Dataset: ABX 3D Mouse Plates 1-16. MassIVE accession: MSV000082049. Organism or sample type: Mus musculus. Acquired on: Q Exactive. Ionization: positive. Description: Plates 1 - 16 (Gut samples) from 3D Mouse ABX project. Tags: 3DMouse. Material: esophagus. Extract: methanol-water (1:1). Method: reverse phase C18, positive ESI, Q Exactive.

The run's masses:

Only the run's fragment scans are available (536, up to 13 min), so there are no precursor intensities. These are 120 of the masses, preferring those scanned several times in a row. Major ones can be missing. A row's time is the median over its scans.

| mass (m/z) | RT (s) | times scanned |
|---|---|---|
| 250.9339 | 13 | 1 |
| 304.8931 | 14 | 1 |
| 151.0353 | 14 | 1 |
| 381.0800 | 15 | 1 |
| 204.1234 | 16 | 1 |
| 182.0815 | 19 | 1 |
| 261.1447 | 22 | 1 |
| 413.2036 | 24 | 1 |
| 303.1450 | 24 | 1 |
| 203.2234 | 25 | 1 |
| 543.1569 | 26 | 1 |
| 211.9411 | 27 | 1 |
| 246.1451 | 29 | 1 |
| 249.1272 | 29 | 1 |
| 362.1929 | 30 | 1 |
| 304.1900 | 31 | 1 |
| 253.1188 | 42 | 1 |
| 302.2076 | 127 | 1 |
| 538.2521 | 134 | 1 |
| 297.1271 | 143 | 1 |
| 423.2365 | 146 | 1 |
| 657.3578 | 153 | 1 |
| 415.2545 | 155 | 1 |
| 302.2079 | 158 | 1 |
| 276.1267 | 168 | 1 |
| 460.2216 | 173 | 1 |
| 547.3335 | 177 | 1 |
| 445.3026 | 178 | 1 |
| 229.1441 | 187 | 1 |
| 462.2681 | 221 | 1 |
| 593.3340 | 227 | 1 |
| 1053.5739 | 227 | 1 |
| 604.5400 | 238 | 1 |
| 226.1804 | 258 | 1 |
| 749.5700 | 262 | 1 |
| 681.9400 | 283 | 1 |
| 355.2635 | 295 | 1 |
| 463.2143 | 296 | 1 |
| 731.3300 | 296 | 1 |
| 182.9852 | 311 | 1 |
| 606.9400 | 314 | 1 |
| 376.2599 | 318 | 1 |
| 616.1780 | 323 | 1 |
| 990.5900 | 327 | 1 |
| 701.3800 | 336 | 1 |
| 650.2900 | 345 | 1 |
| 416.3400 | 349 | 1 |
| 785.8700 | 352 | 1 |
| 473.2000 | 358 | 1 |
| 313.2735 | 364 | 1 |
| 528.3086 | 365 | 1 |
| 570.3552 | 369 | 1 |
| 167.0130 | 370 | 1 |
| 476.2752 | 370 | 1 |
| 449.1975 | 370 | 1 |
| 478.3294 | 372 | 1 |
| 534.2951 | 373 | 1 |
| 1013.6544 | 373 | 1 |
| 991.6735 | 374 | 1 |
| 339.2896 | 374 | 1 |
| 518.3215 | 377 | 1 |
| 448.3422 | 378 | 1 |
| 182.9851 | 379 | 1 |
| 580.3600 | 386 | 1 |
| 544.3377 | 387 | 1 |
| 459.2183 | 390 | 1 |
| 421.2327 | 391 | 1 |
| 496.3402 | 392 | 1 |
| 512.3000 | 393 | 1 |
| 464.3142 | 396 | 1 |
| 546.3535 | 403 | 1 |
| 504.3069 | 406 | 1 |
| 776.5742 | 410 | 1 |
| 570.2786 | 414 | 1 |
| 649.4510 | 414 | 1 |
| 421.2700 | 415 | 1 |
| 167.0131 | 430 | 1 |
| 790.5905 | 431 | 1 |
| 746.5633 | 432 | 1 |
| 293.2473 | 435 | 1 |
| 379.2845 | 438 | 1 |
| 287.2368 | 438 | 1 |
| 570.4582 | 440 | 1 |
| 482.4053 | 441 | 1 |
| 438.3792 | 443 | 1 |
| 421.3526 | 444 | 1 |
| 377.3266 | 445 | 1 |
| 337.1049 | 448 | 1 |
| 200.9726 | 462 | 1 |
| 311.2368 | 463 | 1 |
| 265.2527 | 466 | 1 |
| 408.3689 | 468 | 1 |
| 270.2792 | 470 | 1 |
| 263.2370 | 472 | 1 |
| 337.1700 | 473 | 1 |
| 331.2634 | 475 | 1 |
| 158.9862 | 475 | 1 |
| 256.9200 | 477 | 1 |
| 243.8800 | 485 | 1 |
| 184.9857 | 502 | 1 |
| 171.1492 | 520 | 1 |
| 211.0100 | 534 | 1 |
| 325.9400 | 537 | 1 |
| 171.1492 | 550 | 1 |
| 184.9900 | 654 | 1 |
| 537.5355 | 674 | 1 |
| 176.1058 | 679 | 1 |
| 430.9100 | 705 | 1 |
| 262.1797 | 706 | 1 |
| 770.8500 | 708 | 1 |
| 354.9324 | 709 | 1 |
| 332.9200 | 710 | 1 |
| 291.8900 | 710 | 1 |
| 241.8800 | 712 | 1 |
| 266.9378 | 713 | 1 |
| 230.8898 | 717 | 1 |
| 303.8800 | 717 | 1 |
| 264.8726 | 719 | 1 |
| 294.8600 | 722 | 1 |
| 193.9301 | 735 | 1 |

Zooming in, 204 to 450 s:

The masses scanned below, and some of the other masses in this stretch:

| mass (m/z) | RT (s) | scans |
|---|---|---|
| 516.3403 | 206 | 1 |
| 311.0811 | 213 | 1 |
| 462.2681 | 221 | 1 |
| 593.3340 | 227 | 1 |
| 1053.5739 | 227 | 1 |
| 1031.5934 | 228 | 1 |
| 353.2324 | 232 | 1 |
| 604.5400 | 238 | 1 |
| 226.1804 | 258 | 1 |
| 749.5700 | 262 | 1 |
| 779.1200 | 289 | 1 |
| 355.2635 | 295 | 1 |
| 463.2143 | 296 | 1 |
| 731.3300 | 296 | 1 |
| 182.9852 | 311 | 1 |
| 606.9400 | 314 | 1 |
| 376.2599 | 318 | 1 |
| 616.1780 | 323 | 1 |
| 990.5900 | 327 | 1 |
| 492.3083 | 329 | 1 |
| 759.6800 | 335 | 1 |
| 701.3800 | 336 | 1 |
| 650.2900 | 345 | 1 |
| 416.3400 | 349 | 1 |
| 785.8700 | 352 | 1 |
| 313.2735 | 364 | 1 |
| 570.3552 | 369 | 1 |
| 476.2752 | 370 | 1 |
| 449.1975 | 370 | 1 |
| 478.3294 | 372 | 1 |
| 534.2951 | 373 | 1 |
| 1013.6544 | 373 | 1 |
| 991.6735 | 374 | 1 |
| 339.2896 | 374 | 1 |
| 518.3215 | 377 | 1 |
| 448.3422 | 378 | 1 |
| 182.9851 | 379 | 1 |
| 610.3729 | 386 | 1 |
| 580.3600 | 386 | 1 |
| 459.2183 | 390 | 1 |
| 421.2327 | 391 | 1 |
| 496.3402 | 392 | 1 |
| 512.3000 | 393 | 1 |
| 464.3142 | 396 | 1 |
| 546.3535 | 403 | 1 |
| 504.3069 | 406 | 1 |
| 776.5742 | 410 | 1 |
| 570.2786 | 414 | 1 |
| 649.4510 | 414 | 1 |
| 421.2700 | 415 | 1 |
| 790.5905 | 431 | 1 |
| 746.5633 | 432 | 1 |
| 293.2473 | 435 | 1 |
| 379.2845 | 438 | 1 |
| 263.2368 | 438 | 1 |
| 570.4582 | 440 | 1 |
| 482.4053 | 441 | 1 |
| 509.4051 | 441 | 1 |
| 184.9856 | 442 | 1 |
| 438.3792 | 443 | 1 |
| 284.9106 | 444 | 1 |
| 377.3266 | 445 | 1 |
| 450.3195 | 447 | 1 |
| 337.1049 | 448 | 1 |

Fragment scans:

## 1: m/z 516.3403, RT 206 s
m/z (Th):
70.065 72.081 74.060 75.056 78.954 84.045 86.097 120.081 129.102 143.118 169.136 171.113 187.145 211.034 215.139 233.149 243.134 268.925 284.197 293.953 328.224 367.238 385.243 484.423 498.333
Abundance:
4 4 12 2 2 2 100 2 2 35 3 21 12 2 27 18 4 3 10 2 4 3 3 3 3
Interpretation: C24H46N5O7+; most likely C24H45N5O7 as [M+H]+. No structure assigned. Estimated probability 0.99. Likely class: Carboxylic acids and derivatives.
Annotated peaks:
328.224: C16H30N3O4+
284.197: C14H26N3O3+
233.149: C10H21N2O4+
215.139: C10H19N2O3+
187.145: C9H19N2O2+
171.113: C8H15N2O2+
143.118: C7H15N2O+
86.097: C5H12N+
74.060: C3H8NO+
70.065: C4H8N+

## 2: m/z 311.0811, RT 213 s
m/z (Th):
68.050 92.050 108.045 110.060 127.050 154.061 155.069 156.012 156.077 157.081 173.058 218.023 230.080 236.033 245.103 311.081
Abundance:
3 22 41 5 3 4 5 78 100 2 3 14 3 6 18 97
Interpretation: Level 2: Sulfadimethoxine | C12H14N4O4S | [M+H]+ | COc1cc(NS(=O)(=O)c2ccc(N)cc2)nc(OC)n1 The spectrum does not separate it from Sulfadoxine (COc1ncnc(NS(=O)(=O)c2ccc(N)cc2)c1OC). Compound class: Benzene and substituted derivatives.
Annotated peaks:
311.081: C12H15N4O4S+ precursor
245.103: C12H13N4O2+ (H2O2S lost)
218.023: C6H8N3O4S+ (C6H7N lost)
156.077: C6H10N3O2+
156.012: C6H6NO2S+
154.061: C6H8N3O2+
127.050: C5H7N2O2+
110.060: C6H8NO+
108.045: C6H6NO+
92.050: C6H6N+

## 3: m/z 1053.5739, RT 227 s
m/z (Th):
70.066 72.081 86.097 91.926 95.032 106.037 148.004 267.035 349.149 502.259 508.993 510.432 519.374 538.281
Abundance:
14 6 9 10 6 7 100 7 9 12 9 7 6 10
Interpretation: Composition C52H90N2NaO14S2+; not identified further. Estimated probability 0.97. Likely class: Steroids and steroid derivatives.
Ranked candidates for C26H45NO7S [2M+Na]+:
0.19 taurohyocholic acid, CC(CCC(=O)NCCS(=O)(=O)O)C1CCC2C3C(O)C(O)C4CC(O)CCC4(C)C3CCC12C
0.05 Taurocholic acid, CC(CCC(=O)NCCS(=O)(=O)O)C1CCC2C3C(O)CC4CC(O)CCC4(C)C3CC(O)C12C
0.04 CC(CCC(=O)NCCS(=O)(=O)O)C1C(O)CC2C3C(O)CC4CC(O)CCC4(C)C3CCC21C
0.04 CC(CCC(=O)NCCS(=O)(=O)O)C1CCC2C3C(O)CC4CC(O)CCC4(C)C3C(O)CC12C
0.03 CC(CC(O)C(=O)NCCS(=O)(=O)O)C1CCC2C3C(O)CC4CC(O)CCC4(C)C3CCC12C
0.65 something else
Annotated peaks:
86.097: C5H12N+
72.081: C4H10N+
70.066: C4H8N+

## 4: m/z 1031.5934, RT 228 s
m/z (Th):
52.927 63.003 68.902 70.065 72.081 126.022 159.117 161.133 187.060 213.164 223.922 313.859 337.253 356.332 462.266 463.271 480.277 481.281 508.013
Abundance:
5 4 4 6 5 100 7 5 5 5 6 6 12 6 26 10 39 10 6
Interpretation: Composition C52H91N2O14S2+; not identified further. Estimated probability 0.99. Likely class: Steroids and steroid derivatives.
Annotated peaks:
462.266: C29H36NO4+
356.332: C25H42N+
213.164: C16H21+
187.060: C8H11O5+
161.133: C12H17+
159.117: C12H15+
126.022: C2H8NO3S+
72.081: C4H10N+
70.065: C4H8N+

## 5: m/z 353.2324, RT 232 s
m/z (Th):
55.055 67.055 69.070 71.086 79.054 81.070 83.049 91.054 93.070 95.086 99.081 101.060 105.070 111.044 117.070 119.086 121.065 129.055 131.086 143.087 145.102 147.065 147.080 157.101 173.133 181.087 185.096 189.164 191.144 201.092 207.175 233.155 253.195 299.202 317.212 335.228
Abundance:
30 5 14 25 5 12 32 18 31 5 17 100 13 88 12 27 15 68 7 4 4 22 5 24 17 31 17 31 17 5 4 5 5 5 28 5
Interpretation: Composition C20H33O5+; not identified further. Estimated probability 1.00.
Annotated peaks:
317.212: C20H29O3+ (2 H2O lost)
299.202: C20H27O2+ (3 H2O lost)
253.195: C19H25+
233.155: C15H21O2+
207.175: C14H23O+
191.144: C13H19O+
189.164: C14H21+
185.096: C13H13O+
181.087: C10H13O3+
173.133: C13H17+
157.101: C12H13+
147.080: C10H11O+
147.065: C6H11O4+
145.102: C11H13+
131.086: C10H11+
129.055: C6H9O3+
121.065: C8H9O+
119.086: C9H11+
117.070: C9H9+
111.044: C6H7O2+
105.070: C8H9+
101.060: C5H9O2+
99.081: C6H11O+
95.086: C7H11+
93.070: C7H9+
91.054: C7H7+
83.049: C5H7O+
81.070: C6H9+
79.054: C6H7+
71.086: C5H11+
69.070: C5H9+
67.055: C5H7+
55.055: C4H7+

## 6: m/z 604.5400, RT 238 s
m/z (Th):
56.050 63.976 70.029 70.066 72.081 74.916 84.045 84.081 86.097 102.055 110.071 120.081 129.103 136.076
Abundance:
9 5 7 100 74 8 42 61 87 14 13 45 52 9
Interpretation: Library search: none. Ranked ion formulas (unconfirmed): C37H70N3O3+ 0.13. By mass alone: 136.076 C8H10NO+, 129.103 C6H13N2O+, 120.081 C8H10N+, 110.071 C5H8N3+, 102.055 C4H8NO2+, 86.097 C5H12N+, 84.081 C5H10N+, 84.045 C4H6NO+, 72.081 C4H10N+, 70.066 C4H8N+, 70.029 C3H4NO+, 56.050 C3H6N+.

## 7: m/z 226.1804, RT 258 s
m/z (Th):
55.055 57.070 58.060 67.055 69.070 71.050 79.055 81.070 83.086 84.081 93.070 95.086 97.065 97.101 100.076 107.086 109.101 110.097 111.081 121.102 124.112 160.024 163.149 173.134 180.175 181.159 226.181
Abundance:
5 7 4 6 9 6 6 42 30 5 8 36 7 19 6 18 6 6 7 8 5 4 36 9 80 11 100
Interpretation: Composition C13H24NO2+; not identified further. Estimated probability 1.00.
Annotated peaks:
226.181: C13H24NO2+ precursor
181.159: C12H21O+ (CH3NO lost)
180.175: C12H22N+ (CH2O2 lost)
173.134: C13H17+ (2 H2O + NH3 lost)
163.149: C12H19+ (CH5NO2 lost)
124.112: C8H14N+
121.102: C9H13+
111.081: C7H11O+
110.097: C7H12N+
109.101: C8H13+
107.086: C8H11+
100.076: C5H10NO+
97.101: C7H13+
97.065: C6H9O+
95.086: C7H11+
93.070: C7H9+
84.081: C5H10N+
83.086: C6H11+
81.070: C6H9+
79.055: C6H7+
71.050: C4H7O+
69.070: C5H9+
67.055: C5H7+
57.070: C4H9+
55.055: C4H7+

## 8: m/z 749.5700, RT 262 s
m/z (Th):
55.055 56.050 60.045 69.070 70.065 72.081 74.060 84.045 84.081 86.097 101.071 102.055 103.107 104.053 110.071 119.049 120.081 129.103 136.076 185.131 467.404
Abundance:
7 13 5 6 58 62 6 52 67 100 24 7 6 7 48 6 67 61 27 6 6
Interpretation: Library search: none. Formula: undetermined. By mass alone: 136.076 C8H10NO+, 129.103 C6H13N2O+, 120.081 C8H10N+, 110.071 C5H8N3+, 102.055 C4H8NO2+, 101.071 C4H9N2O+, 86.097 C5H12N+, 84.081 C5H10N+, 84.045 C4H6NO+, 74.060 C3H8NO+, 72.081 C4H10N+, 70.065 C4H8N+, 69.070 C5H9+, 60.045 C2H6NO+, 56.050 C3H6N+, 55.055 C4H7+.

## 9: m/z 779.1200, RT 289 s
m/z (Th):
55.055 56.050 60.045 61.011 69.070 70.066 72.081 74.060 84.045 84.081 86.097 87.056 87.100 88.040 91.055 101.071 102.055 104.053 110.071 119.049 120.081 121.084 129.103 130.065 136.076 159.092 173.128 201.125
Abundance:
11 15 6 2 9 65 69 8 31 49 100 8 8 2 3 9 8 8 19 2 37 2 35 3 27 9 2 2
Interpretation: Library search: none. Formula: undetermined. By mass alone: 159.092 C10H11N2+, 136.076 C8H10NO+, 129.103 C6H13N2O+, 120.081 C8H10N+, 110.071 C5H8N3+, 102.055 C4H8NO2+, 101.071 C4H9N2O+, 87.056 C3H7N2O+, 86.097 C5H12N+, 84.081 C5H10N+, 84.045 C4H6NO+, 74.060 C3H8NO+, 72.081 C4H10N+, 70.066 C4H8N+, 69.070 C5H9+, 60.045 C2H6NO+, 56.050 C3H6N+, 55.055 C4H7+.

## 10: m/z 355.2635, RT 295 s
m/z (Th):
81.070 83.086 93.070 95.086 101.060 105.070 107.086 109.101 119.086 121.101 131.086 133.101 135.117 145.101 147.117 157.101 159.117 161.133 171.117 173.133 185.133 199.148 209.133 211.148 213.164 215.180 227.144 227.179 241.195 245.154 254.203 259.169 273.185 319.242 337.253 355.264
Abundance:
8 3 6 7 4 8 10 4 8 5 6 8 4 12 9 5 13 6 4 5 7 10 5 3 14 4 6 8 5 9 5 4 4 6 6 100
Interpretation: Composition C24H35O2+; not identified further. Estimated probability 1.00. Likely class: Steroids and steroid derivatives.
Annotated peaks:
355.264: C24H35O2+ precursor
337.253: C24H33O+ (H2O lost)
319.242: C24H31+ (2 H2O lost)
273.185: C18H25O2+ (C6H10 lost)
259.169: C17H23O2+ (C7H12 lost)
254.203: C19H26+•
245.154: C16H21O2+
241.195: C18H25+
227.179: C17H23+
227.144: C16H19O+
215.180: C16H23+
213.164: C16H21+
211.148: C16H19+
209.133: C16H17+
199.148: C15H19+
185.133: C14H17+
173.133: C13H17+
171.117: C13H15+
161.133: C12H17+
159.117: C12H15+
157.101: C12H13+
147.117: C11H15+
145.101: C11H13+
135.117: C10H15+
133.101: C10H13+
131.086: C10H11+
121.101: C9H13+
119.086: C9H11+
109.101: C8H13+
107.086: C8H11+
105.070: C8H9+
101.060: C5H9O2+
95.086: C7H11+
93.070: C7H9+
83.086: C6H11+
81.070: C6H9+

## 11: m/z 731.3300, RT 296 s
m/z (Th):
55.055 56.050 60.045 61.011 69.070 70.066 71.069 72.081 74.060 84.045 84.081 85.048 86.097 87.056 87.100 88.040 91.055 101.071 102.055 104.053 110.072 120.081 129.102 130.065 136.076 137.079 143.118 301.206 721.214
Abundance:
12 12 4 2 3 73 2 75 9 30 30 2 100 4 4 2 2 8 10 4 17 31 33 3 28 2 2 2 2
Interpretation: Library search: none. Ranked ion formulas (unconfirmed): C40H51N4O5S2+ 0.40. By mass alone: 136.076 C8H10NO+, 129.102 C6H13N2O+, 120.081 C8H10N+, 110.072 C5H8N3+, 102.055 C4H8NO2+, 101.071 C4H9N2O+, 86.097 C5H12N+, 84.081 C5H10N+, 84.045 C4H6NO+, 74.060 C3H8NO+, 72.081 C4H10N+, 70.066 C4H8N+, 56.050 C3H6N+, 55.055 C4H7+.

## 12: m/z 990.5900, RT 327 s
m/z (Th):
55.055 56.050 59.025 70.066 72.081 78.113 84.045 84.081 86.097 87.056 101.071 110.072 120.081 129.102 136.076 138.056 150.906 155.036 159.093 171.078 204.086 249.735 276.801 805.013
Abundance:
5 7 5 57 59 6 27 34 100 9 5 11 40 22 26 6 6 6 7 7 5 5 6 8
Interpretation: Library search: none. Formula: undetermined. By mass alone: 138.056 C7H8NO2+, 136.076 C8H10NO+, 129.102 C6H13N2O+, 120.081 C8H10N+, 110.072 C5H8N3+, 101.071 C4H9N2O+, 87.056 C3H7N2O+, 86.097 C5H12N+, 84.081 C5H10N+, 84.045 C4H6NO+, 72.081 C4H10N+, 70.066 C4H8N+, 56.050 C3H6N+, 55.055 C4H7+.

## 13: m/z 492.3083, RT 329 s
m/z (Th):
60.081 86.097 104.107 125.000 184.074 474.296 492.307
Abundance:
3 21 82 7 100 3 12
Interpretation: Level 3: LPC 16:2 | C24H46NO7P | [M+H]+.
Annotated peaks:
492.307: C24H47NO7P+ precursor
184.074: C5H15NO4P+
125.000: C2H6O4P+
104.107: C5H14NO+
86.097: C5H12N+

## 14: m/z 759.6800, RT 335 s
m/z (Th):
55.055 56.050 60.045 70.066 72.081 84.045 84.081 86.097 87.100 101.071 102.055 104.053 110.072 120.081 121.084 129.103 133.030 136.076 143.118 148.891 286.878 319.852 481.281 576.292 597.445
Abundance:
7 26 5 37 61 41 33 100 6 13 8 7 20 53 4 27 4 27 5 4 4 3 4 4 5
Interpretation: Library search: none. Formula: undetermined. By mass alone: 136.076 C8H10NO+, 129.103 C6H13N2O+, 120.081 C8H10N+, 110.072 C5H8N3+, 102.055 C4H8NO2+, 101.071 C4H9N2O+, 86.097 C5H12N+, 84.081 C5H10N+, 84.045 C4H6NO+, 72.081 C4H10N+, 70.066 C4H8N+, 56.050 C3H6N+, 55.055 C4H7+.

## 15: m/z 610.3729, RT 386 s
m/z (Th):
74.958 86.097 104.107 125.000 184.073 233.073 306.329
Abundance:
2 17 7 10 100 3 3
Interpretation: Tentatively the lipid PC 21:1;O2 (C29H56NO10P, [M+H]+). Estimated probability 0.96.
Annotated peaks:
184.073: C5H15NO4P+
125.000: C2H6O4P+
104.107: C5H14NO+
86.097: C5H12N+

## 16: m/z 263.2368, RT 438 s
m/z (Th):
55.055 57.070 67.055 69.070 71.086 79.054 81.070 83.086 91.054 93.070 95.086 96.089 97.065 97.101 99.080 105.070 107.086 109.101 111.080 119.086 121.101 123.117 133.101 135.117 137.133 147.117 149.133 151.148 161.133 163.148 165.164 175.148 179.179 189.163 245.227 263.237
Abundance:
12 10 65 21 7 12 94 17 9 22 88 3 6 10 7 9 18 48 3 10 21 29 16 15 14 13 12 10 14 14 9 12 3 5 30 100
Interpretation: Composition C18H31O+; not identified further. Estimated probability 1.00. Likely class: Fatty Acyls.
Annotated peaks:
263.237: C18H31O+ precursor
245.227: C18H29+ (H2O lost)
189.163: C14H21+ (C4H10O lost)
175.148: C13H19+ (C5H12O lost)
165.164: C12H21+ (C6H10O lost)
163.148: C12H19+
161.133: C12H17+
151.148: C11H19+
149.133: C11H17+
147.117: C11H15+
137.133: C10H17+
135.117: C10H15+
133.101: C10H13+
123.117: C9H15+
121.101: C9H13+
119.086: C9H11+
109.101: C8H13+
107.086: C8H11+
105.070: C8H9+
99.080: C6H11O+
97.101: C7H13+
97.065: C6H9O+
95.086: C7H11+
93.070: C7H9+
91.054: C7H7+
83.086: C6H11+
81.070: C6H9+
79.054: C6H7+
71.086: C5H11+
69.070: C5H9+
67.055: C5H7+
57.070: C4H9+
55.055: C4H7+

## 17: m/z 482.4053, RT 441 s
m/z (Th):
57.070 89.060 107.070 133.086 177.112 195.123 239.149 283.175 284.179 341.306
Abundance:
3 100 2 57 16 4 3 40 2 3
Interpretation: C25H56NO7+; most likely C25H52O7 as [M+NH4]+. No structure assigned. Estimated probability 0.89. Likely class: Organooxygen compounds.
Ranked candidates for C25H52O7 [M+NH4]+:
0.27 CCCCCCCCCCCCCOCCOCCOCCOCCOCCOCCO
0.08 CCCCCCCCCCCC(C)OCCOCCOCCOCCOCCOCCO (in silico)
0.65 something else
Annotated peaks:
283.175: C12H27O7+

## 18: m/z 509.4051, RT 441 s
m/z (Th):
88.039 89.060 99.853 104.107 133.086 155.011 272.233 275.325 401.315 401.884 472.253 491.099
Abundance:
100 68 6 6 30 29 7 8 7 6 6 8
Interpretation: Best ion formula, uncertain: C27H57O8+. This ion alone may not settle the call. Some main peaks are unassigned, so the spectrum may be mixed.

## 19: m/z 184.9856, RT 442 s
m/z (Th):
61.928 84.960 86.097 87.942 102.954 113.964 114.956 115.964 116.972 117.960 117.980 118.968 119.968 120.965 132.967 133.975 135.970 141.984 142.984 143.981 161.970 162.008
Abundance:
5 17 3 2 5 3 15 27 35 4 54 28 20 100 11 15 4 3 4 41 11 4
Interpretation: Likely inorganic or metal-containing ion. This scan alone may not settle the call. Estimated probability 0.78.

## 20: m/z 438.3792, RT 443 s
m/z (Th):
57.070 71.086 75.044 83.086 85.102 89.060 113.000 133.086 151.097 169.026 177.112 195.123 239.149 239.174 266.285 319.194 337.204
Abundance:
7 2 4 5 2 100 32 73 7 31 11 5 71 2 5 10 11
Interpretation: C23H52NO6+; most likely C23H48O6 as [M+NH4]+. No structure assigned. Estimated probability 0.88. Likely class: Organooxygen compounds.
Ranked candidates for C23H48O6 [M+NH4]+:
0.18 2-[2-[2-[2-(2-tridecoxyethoxy)ethoxy]ethoxy]ethoxy]ethanol, CCCCCCCCCCCCCOCCOCCOCCOCCOCCO
0.11 CCCCCCCCCCCC(C)OCCOCCOCCOCCOCCO (in silico)
0.03 CCCCCCCC(CCCCC)OCCOCCOCCOCCOCCO
0.68 something else
Annotated peaks:
239.149: C10H23O6+
195.123: C8H19O5+
151.097: C6H15O4+
83.086: C6H11+
75.044: C3H7O2+
57.070: C4H9+

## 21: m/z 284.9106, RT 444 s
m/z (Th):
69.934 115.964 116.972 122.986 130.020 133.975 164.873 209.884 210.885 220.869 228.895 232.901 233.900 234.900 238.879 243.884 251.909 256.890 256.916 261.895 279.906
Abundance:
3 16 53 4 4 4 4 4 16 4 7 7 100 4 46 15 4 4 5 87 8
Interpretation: Likely inorganic or metal-containing ion. Estimated probability 0.80.

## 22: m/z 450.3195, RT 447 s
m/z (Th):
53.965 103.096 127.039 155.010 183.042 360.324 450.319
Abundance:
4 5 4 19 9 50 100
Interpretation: Best ion formula, uncertain: C24H45NNaO5+. This scan alone may not settle the call. Estimated probability 0.72.
Annotated peaks:
450.319: C24H45NNaO5+ precursor
360.324: C22H43NNaO+ (C2H2O4 lost)
127.039: C6H7O3+

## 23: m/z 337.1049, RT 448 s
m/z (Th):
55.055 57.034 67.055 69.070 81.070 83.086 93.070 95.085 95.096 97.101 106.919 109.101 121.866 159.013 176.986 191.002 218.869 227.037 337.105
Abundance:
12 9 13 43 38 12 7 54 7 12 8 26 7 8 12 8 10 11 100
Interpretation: Best ion formula, uncertain: C18H18NaO5+. Estimated probability 0.77.
Annotated peaks:
337.105: C18H18NaO5+ precursor
109.101: C8H13+
97.101: C7H13+
95.085: C7H11+
93.070: C7H9+
83.086: C6H11+
81.070: C6H9+
69.070: C5H9+
67.055: C5H7+
57.034: C3H5O+
55.055: C4H7+

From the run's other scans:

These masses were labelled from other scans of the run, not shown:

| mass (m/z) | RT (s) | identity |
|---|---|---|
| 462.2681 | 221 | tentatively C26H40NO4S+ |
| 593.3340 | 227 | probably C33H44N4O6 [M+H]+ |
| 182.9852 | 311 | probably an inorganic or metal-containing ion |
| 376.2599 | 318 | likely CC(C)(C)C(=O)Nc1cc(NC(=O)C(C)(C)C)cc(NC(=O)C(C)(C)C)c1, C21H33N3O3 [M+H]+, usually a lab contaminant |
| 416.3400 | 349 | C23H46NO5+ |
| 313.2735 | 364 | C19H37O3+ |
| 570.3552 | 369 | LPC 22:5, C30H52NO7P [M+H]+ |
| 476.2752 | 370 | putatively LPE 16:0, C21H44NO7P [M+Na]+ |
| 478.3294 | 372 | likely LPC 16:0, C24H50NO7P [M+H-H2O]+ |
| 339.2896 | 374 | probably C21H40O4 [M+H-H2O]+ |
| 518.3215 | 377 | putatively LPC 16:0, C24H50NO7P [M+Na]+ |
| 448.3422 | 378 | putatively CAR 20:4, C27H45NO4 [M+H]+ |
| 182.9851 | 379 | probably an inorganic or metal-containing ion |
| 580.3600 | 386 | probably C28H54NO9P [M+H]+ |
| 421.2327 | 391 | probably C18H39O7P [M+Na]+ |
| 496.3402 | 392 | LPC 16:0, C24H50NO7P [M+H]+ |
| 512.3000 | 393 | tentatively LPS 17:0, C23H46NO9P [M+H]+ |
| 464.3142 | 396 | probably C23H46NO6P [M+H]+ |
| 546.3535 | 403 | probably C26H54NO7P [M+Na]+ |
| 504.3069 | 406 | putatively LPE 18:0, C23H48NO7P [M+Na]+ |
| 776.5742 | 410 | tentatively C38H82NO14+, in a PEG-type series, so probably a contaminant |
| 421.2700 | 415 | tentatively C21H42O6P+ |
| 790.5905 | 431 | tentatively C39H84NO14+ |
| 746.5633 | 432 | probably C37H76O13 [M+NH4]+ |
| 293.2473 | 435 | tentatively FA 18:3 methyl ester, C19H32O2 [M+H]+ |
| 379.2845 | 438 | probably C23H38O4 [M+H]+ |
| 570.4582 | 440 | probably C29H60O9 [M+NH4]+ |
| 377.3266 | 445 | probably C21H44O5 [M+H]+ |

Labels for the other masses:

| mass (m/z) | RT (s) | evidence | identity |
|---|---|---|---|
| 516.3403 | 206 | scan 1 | probably C24H45N5O7 [M+H]+ |
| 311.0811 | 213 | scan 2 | putatively Sulfadimethoxine or an isomer, C12H14N4O4S [M+H]+, often an added standard |
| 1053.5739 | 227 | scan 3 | C52H90N2NaO14S2+ |
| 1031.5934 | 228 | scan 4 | C52H91N2O14S2+ |
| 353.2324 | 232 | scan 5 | C20H33O5+ |
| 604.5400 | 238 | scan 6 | unlabelled |
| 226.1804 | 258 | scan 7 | C13H24NO2+ |
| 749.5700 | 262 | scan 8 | unlabelled |
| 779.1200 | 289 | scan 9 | unlabelled |
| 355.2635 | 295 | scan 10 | C24H35O2+ |
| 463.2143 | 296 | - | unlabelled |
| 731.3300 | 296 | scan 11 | unlabelled |
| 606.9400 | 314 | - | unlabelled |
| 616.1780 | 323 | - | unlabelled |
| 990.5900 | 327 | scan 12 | unlabelled |
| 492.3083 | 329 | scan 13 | LPC 16:2, C24H46NO7P [M+H]+ |
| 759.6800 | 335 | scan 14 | unlabelled |
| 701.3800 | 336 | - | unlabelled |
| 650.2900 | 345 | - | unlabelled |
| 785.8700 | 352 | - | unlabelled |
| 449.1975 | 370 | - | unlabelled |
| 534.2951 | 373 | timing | probably [M+K]+ of the molecule that gives 518.3215 (putatively LPC 16:0) |
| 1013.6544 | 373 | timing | probably [2M+Na]+ of the molecule that gives 518.3215 (putatively LPC 16:0) |
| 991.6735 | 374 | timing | probably [2M+H]+ of the molecule that gives 518.3215 (putatively LPC 16:0) |
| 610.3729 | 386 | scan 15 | tentatively PC 21:1;O2, C29H56NO10P [M+H]+ |
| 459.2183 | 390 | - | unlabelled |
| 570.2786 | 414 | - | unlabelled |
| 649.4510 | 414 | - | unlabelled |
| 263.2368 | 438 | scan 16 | C18H31O+ |
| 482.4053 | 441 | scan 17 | probably C25H52O7 [M+NH4]+ |
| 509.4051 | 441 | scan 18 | tentatively C27H57O8+ (the spectrum may be mixed) |
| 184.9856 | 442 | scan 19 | probably an inorganic or metal-containing ion |
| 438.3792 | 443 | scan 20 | probably C23H48O6 [M+NH4]+ |
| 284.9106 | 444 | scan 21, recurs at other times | probably an inorganic or metal-containing ion (perhaps background, or a peak's tail) |
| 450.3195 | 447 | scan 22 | tentatively C24H45NNaO5+ |
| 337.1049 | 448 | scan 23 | tentatively C18H18NaO5+ |

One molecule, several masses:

- At 377 s, 4 masses probably come from one molecule, putatively LPC 16:0 (C24H50NO7P): 518.3215 [M+Na]+, 534.2951 [M+K]+, 991.6735 [2M+H]+ and 1013.6544 [2M+Na]+.